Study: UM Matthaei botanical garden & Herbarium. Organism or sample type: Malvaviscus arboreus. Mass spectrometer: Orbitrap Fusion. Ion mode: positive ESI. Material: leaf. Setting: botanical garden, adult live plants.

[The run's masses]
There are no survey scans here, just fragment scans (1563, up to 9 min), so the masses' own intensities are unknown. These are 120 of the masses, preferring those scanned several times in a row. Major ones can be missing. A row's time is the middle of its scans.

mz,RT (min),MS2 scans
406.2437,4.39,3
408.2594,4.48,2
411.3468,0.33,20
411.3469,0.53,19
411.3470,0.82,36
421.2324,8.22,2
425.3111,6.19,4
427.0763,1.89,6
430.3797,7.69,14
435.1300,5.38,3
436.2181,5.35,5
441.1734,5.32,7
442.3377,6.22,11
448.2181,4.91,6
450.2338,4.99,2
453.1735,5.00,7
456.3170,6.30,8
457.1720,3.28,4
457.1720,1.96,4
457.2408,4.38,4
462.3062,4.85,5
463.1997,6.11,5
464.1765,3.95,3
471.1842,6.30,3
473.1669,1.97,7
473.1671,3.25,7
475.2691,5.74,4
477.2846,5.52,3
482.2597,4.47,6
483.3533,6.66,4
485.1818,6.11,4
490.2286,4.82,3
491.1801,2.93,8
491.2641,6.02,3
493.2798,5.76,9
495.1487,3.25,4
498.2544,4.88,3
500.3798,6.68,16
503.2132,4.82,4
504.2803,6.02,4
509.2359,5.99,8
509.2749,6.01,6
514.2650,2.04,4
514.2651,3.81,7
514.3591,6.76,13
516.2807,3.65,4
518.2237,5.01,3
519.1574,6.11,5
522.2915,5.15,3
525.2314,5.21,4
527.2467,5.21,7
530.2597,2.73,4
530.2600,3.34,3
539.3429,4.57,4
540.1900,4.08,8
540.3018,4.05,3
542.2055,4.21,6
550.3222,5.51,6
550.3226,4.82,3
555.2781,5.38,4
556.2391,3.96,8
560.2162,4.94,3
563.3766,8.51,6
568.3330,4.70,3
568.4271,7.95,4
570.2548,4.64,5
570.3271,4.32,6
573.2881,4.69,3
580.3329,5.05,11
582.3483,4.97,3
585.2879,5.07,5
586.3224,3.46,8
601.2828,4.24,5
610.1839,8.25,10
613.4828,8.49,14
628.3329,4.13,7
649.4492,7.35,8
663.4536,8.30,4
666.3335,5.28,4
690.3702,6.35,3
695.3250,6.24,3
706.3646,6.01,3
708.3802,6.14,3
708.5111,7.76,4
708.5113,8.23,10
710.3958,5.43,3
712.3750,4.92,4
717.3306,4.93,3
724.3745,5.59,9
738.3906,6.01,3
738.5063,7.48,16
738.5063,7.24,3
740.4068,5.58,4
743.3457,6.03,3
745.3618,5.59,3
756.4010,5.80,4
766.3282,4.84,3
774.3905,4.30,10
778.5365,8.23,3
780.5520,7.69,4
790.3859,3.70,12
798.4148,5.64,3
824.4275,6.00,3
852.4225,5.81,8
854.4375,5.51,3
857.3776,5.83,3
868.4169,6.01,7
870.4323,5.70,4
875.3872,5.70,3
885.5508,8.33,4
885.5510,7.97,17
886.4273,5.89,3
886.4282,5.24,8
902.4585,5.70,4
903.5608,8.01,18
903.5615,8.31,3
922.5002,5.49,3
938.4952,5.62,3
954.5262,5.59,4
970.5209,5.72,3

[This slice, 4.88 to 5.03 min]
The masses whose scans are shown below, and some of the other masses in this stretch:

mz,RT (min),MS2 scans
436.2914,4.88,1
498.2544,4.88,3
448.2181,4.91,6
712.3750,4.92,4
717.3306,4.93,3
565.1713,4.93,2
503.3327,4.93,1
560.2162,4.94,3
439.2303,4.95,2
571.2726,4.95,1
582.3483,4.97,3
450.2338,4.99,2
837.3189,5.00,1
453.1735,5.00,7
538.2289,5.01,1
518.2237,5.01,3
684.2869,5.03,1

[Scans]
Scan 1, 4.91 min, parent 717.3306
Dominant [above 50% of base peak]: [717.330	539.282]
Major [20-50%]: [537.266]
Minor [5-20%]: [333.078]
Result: C32H54NaO16+; most likely C32H54O16 as [M+Na]+. No structure assigned. This ion alone may not settle the call. Confidence 0.92.
Peak assignments: 333.078 C11H18NaO10+ | 537.266 C26H42NaO10+ | 539.282 C26H44NaO10+ | 717.330 precursor

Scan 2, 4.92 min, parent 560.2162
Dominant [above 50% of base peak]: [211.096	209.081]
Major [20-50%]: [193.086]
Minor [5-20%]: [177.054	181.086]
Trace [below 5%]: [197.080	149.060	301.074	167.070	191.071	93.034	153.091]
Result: C25H38NO11S+; most likely C25H34O11S as [M+NH4]+. No structure assigned. This ion alone may not settle the call. Confidence 0.71.
Peak assignments: 149.060 C9H9O2+ | 177.054 C10H9O3+ | 181.086 C10H13O3+ | 193.086 C11H13O3+ | 197.080 C10H13O4+ | 209.081 C11H13O4+ | 211.096 C11H15O4+

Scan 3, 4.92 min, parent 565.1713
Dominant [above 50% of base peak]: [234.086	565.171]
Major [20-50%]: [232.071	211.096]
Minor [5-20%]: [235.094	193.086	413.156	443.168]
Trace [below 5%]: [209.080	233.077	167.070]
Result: Comes out with scan 2, and the two masses fit one molecule, C25H34O11S, as [M+NH4]+ there and [M+Na]+ here. So this ion is probably C25H34NaO11S+.
Peak assignments: 193.086 C11H13O3+ | 211.096 C11H15O4+ | 232.071 C11H13NaO4+• | 234.086 C11H15NaO4+• | 235.094 C11H16NaO4+ | 413.156 C21H26NaO7+ | 443.168 C22H28NaO8+ | 565.171 precursor

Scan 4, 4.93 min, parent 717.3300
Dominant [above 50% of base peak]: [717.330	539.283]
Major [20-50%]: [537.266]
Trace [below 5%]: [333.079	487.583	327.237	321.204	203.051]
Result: C32H54NaO16+; most likely C32H54O16 as [M+Na]+. No structure assigned. This ion alone may not settle the call. Confidence 0.93.
Peak assignments: 333.079 C11H18NaO10+ | 537.266 C26H42NaO10+ | 539.283 C26H44NaO10+ | 717.330 precursor

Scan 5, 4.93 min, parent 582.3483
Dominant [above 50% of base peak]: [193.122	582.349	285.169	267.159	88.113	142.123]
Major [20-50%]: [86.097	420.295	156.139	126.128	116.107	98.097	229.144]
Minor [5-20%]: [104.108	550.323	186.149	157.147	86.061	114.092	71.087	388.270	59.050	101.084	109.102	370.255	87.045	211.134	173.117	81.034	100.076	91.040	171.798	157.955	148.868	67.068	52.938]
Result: Mass differences fit CH4O to 550.323, C6H10O5 to 420.295. Formula candidates: C27H52NO12+, score 0.77. Under C27H52NO12+: assigned ions: 550.323 C26H48NO11+, 420.295 C21H42NO7+, 388.270 C20H38NO6+, 285.169 C15H25O5+, 267.159 C15H23O4+, 229.144 C12H21O4+, 211.134 C12H19O3+, 193.122 C12H17O2+, 186.149 C10H20NO2+, 173.117 C9H17O3+, 156.139 C9H18NO+, 109.102 C8H13+, 91.040 C3H7O3+, 87.045 C4H7O2+, 81.034 C5H5O+, 71.087 C5H11+, 59.050 C3H7O+.

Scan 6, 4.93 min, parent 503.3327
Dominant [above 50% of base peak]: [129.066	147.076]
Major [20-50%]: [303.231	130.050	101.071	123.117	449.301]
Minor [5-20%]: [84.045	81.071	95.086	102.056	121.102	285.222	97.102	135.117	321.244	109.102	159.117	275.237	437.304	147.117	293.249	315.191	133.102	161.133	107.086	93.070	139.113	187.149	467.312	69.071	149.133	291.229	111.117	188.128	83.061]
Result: C25H47N2O8+; most likely C25H46N2O8 as [M+H]+. No structure assigned. Confidence 0.75.
Peak assignments: 69.071 C5H9+ | 81.071 C6H9+ | 83.061 C4H7N2+ | 84.045 C4H6NO+ | 93.070 C7H9+ | 95.086 C7H11+ | 97.102 C7H13+ | 101.071 C4H9N2O+ | 102.056 C4H8NO2+ | 107.086 C8H11+ | 109.102 C8H13+ | 111.117 C8H15+ | 121.102 C9H13+ | 123.117 C9H15+ | 129.066 C5H9N2O2+ | 130.050 C5H8NO3+ | 133.102 C10H13+ | 135.117 C10H15+ | 139.113 C9H15O+ | 147.076 C5H11N2O3+ | 147.117 C11H15+ | 149.133 C11H17+ | 159.117 C12H15+ | 161.133 C12H17+ | 187.149 C14H19+ | 188.128 C9H18NO3+ | 275.237 C19H31O+ | 291.229 C14H31N2O4+ | 293.249 C19H33O2+ | 315.191 C15H27N2O5+ | 321.244 C20H33O3+ | 449.301 C25H41N2O5+ | 467.312 C25H43N2O6+

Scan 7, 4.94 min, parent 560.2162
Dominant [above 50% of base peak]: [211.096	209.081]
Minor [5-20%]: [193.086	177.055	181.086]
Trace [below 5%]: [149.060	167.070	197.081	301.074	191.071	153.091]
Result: C25H38NO11S+; most likely C25H34O11S as [M+NH4]+. No structure assigned. This ion alone may not settle the call. Confidence 0.71.
Peak assignments: 149.060 C9H9O2+ | 177.055 C10H9O3+ | 181.086 C10H13O3+ | 193.086 C11H13O3+ | 209.081 C11H13O4+ | 211.096 C11H15O4+

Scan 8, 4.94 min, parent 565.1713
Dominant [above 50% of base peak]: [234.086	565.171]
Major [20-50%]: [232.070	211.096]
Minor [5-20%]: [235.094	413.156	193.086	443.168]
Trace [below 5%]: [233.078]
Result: Elutes with scan 2, and together they fit one molecule, C25H34O11S, as [M+NH4]+ there and [M+Na]+ here. That would make the ion C25H34NaO11S+.
Peak assignments: 193.086 C11H13O3+ | 211.096 C11H15O4+ | 232.070 C11H13NaO4+• | 233.078 C11H14NaO4+ | 234.086 C11H15NaO4+• | 235.094 C11H16NaO4+ | 413.156 C21H26NaO7+ | 565.171 precursor

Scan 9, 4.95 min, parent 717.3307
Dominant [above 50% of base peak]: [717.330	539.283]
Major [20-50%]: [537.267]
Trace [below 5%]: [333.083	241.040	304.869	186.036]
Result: C32H54NaO16+; most likely C32H54O16 as [M+Na]+. No structure assigned. Confidence 0.92. Likely class: Prenol lipids. This ion alone may not settle the call.
Peak assignments: 333.083 C13H17O10+ | 537.267 C26H42NaO10+ | 539.283 C26H44NaO10+ | 717.330 precursor

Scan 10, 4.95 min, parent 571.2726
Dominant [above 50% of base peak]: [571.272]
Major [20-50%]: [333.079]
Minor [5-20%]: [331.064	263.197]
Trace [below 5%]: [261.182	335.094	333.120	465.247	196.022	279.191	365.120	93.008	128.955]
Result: C26H44NaO12+; most likely C26H44O12 as [M+Na]+. No structure assigned. Confidence 0.96.
Peak assignments: 261.182 C15H26NaO2+ | 263.197 C15H28NaO2+ | 331.064 C11H16NaO10+ | 333.079 C11H18NaO10+ | 333.120 C14H21O9+ | 335.094 C11H20NaO10+ | 571.272 precursor

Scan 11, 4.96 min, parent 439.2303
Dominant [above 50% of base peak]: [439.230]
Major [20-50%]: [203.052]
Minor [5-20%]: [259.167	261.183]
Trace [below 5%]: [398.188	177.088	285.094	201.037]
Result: C21H36NaO8+; most likely C21H36O8 as [M+Na]+. No structure assigned. Confidence 0.98. Likely class: Prenol lipids.
Peak assignments: 177.088 C9H14NaO2+ | 201.037 C6H10NaO6+ | 203.052 C6H12NaO6+ | 259.167 C15H24NaO2+ | 261.183 C15H26NaO2+ | 285.094 C11H18NaO7+ | 439.230 precursor

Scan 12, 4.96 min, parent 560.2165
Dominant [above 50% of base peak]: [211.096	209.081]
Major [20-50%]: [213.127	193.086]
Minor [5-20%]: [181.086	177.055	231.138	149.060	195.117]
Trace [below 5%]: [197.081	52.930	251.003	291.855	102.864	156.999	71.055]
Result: C25H38NO11S+; most likely C25H34O11S as [M+NH4]+. No structure assigned. This ion alone may not settle the call. Confidence 0.70.
Peak assignments: 149.060 C9H9O2+ | 177.055 C10H9O3+ | 181.086 C10H13O3+ | 193.086 C11H13O3+ | 195.117 C15H15+ | 197.081 C10H13O4+ | 209.081 C11H13O4+ | 211.096 C11H15O4+ | 213.127 C15H17O+ | 231.138 C15H19O2+

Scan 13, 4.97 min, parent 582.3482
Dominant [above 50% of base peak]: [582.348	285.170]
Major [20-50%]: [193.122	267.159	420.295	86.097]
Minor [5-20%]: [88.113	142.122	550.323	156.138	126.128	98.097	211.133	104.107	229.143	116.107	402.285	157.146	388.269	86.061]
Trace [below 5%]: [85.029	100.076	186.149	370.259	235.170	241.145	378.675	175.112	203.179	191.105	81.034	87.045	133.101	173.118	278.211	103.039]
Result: Mass differences fit CH4O to 550.323, C6H10O5 to 420.295, C6H12O6 to 402.285. Formula candidates: C27H52NO12+, score 0.80. Under C27H52NO12+: fragments: 550.323 C26H48NO11+, 420.295 C21H42NO7+, 402.285 C21H40NO6+, 388.269 C20H38NO6+, 370.259 C20H36NO5+, 285.170 C15H25O5+, 278.211 C17H28NO2+, 267.159 C15H23O4+, 241.145 C13H21O4+, 235.170 C15H23O2+, 229.143 C12H21O4+, 211.133 C12H19O3+, 203.179 C15H23+, 193.122 C12H17O2+, 186.149 C10H20NO2+, 175.112 C12H15O+, 173.118 C9H17O3+, 156.138 C9H18NO+, 133.101 C10H13+, 103.039 C4H7O3+, 87.045 C4H7O2+, 85.029 C4H5O2+, 81.034 C5H5O+.

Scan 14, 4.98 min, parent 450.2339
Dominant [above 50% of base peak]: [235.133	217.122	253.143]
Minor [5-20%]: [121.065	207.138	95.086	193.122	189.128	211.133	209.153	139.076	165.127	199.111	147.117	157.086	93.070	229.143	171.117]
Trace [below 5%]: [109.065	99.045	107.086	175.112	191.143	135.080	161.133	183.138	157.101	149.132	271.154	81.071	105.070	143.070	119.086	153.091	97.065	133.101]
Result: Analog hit: Atractyloside A | CC(C)(OC1OC(CO)C(O)C(O)C1O)C1CCC(O)(CO)C2CC(=O)C(C)(O)C2C1 | [M+NH4]+ | delta -16.0313 | -CH4. Likely C20H32O10, observed as [M+NH4]+. The link is tentative.
Peak assignments: 81.071 C6H9+ | 93.070 C7H9+ | 95.086 C7H11+ | 97.065 C6H9O+ | 105.070 C8H9+ | 107.086 C8H11+ | 109.065 C7H9O+ | 119.086 C9H11+ | 121.065 C8H9O+ | 133.101 C10H13+ | 135.080 C9H11O+ | 147.117 C11H15+ | 157.101 C12H13+ | 161.133 C12H17+ | 171.117 C13H15+ | 175.112 C12H15O+ | 189.128 C13H17O+ | 191.143 C13H19O+ | 199.111 C14H15O+ | 207.138 C13H19O2+ | 217.122 C14H17O2+ | 235.133 C14H19O3+ | 253.143 C14H21O4+

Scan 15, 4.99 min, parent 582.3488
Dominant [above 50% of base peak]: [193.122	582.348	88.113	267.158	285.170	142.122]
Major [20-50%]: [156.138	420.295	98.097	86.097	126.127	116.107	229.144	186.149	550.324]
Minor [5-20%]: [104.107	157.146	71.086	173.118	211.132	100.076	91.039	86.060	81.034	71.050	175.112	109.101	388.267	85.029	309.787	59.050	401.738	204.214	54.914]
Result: Mass differences fit CH4O to 550.324, C6H10O5 to 420.295. Formula candidates: C27H52NO12+, score 0.80. Under C27H52NO12+: fragments: 550.324 C26H48NO11+, 420.295 C21H42NO7+, 285.170 C15H25O5+, 267.158 C15H23O4+, 229.144 C12H21O4+, 211.132 C12H19O3+, 193.122 C12H17O2+, 186.149 C10H20NO2+, 175.112 C12H15O+, 173.118 C9H17O3+, 156.138 C9H18NO+, 109.101 C8H13+, 91.039 C3H7O3+, 85.029 C4H5O2+, 81.034 C5H5O+, 71.086 C5H11+, 71.050 C4H7O+, 59.050 C3H7O+.

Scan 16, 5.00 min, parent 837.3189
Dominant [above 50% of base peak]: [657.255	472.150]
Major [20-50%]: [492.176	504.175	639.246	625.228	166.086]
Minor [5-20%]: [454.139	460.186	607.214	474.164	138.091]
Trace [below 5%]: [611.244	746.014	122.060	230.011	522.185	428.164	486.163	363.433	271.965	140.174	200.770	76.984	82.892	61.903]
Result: C41H49N4O15+; most likely C41H48N4O15 as [M+H]+. No structure assigned. Confidence 0.96. Likely class: Tetrapyrroles and derivatives.
Peak assignments: 122.060 C7H8NO+ | 138.091 C8H12NO+ | 166.086 C9H12NO2+ | 428.164 C30H22NO2+ | 454.139 C26H20N3O5+ | 460.186 C26H26N3O5+ | 472.150 C26H22N3O6+ | 492.176 C26H26N3O7+ | 607.214 C28H35N2O13+

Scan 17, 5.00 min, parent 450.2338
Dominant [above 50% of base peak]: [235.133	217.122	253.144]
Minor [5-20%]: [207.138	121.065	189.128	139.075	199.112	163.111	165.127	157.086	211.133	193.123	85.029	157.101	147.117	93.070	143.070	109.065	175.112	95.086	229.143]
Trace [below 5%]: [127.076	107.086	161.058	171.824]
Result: C20H36NO10+; most likely C20H32O10 as [M+NH4]+. No structure assigned. Confidence 0.97.
Peak assignments: 85.029 C4H5O2+ | 93.070 C7H9+ | 95.086 C7H11+ | 107.086 C8H11+ | 109.065 C7H9O+ | 121.065 C8H9O+ | 127.076 C7H11O2+ | 139.075 C8H11O2+ | 143.070 C7H11O3+ | 147.117 C11H15+ | 157.086 C8H13O3+ | 157.101 C12H13+ | 163.111 C11H15O+ | 165.127 C11H17O+ | 175.112 C12H15O+ | 189.128 C13H17O+ | 193.123 C12H17O2+ | 199.112 C14H15O+ | 207.138 C13H19O2+ | 211.133 C12H19O3+ | 217.122 C14H17O2+ | 229.143 C12H21O4+ | 235.133 C14H19O3+ | 253.144 C14H21O4+

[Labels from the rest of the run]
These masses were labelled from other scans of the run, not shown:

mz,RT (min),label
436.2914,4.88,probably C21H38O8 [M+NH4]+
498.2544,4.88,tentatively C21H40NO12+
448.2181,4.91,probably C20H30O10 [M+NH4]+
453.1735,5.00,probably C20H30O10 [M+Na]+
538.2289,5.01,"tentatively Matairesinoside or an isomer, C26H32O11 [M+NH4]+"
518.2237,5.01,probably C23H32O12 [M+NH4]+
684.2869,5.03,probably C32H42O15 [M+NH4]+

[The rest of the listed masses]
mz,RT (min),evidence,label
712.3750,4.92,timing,probably [M+NH4]+ of the molecule that gives 717.3306 (C32H54O16)
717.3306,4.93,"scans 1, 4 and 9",probably C32H54O16 [M+Na]+
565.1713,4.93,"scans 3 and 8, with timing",probably [M+Na]+ of the molecule that gives 560.2162 (C25H34O11S)
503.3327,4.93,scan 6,probably C25H46N2O8 [M+H]+
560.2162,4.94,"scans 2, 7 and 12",probably C25H34O11S [M+NH4]+
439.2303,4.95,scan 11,probably C21H36O8 [M+Na]+
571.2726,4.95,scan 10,probably C26H44O12 [M+Na]+
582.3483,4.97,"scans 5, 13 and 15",no label
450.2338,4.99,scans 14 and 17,probably C20H32O10 [M+NH4]+
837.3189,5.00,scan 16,probably C41H48N4O15 [M+H]+

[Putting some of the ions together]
- At 4.93 min, 2 masses probably come from one molecule, C32H54O16: 717.3306 [M+Na]+ and 712.3750 [M+NH4]+.
- At 4.94 min, 2 masses probably come from one molecule, C25H34O11S: 560.2162 [M+NH4]+ and 565.1713 [M+Na]+.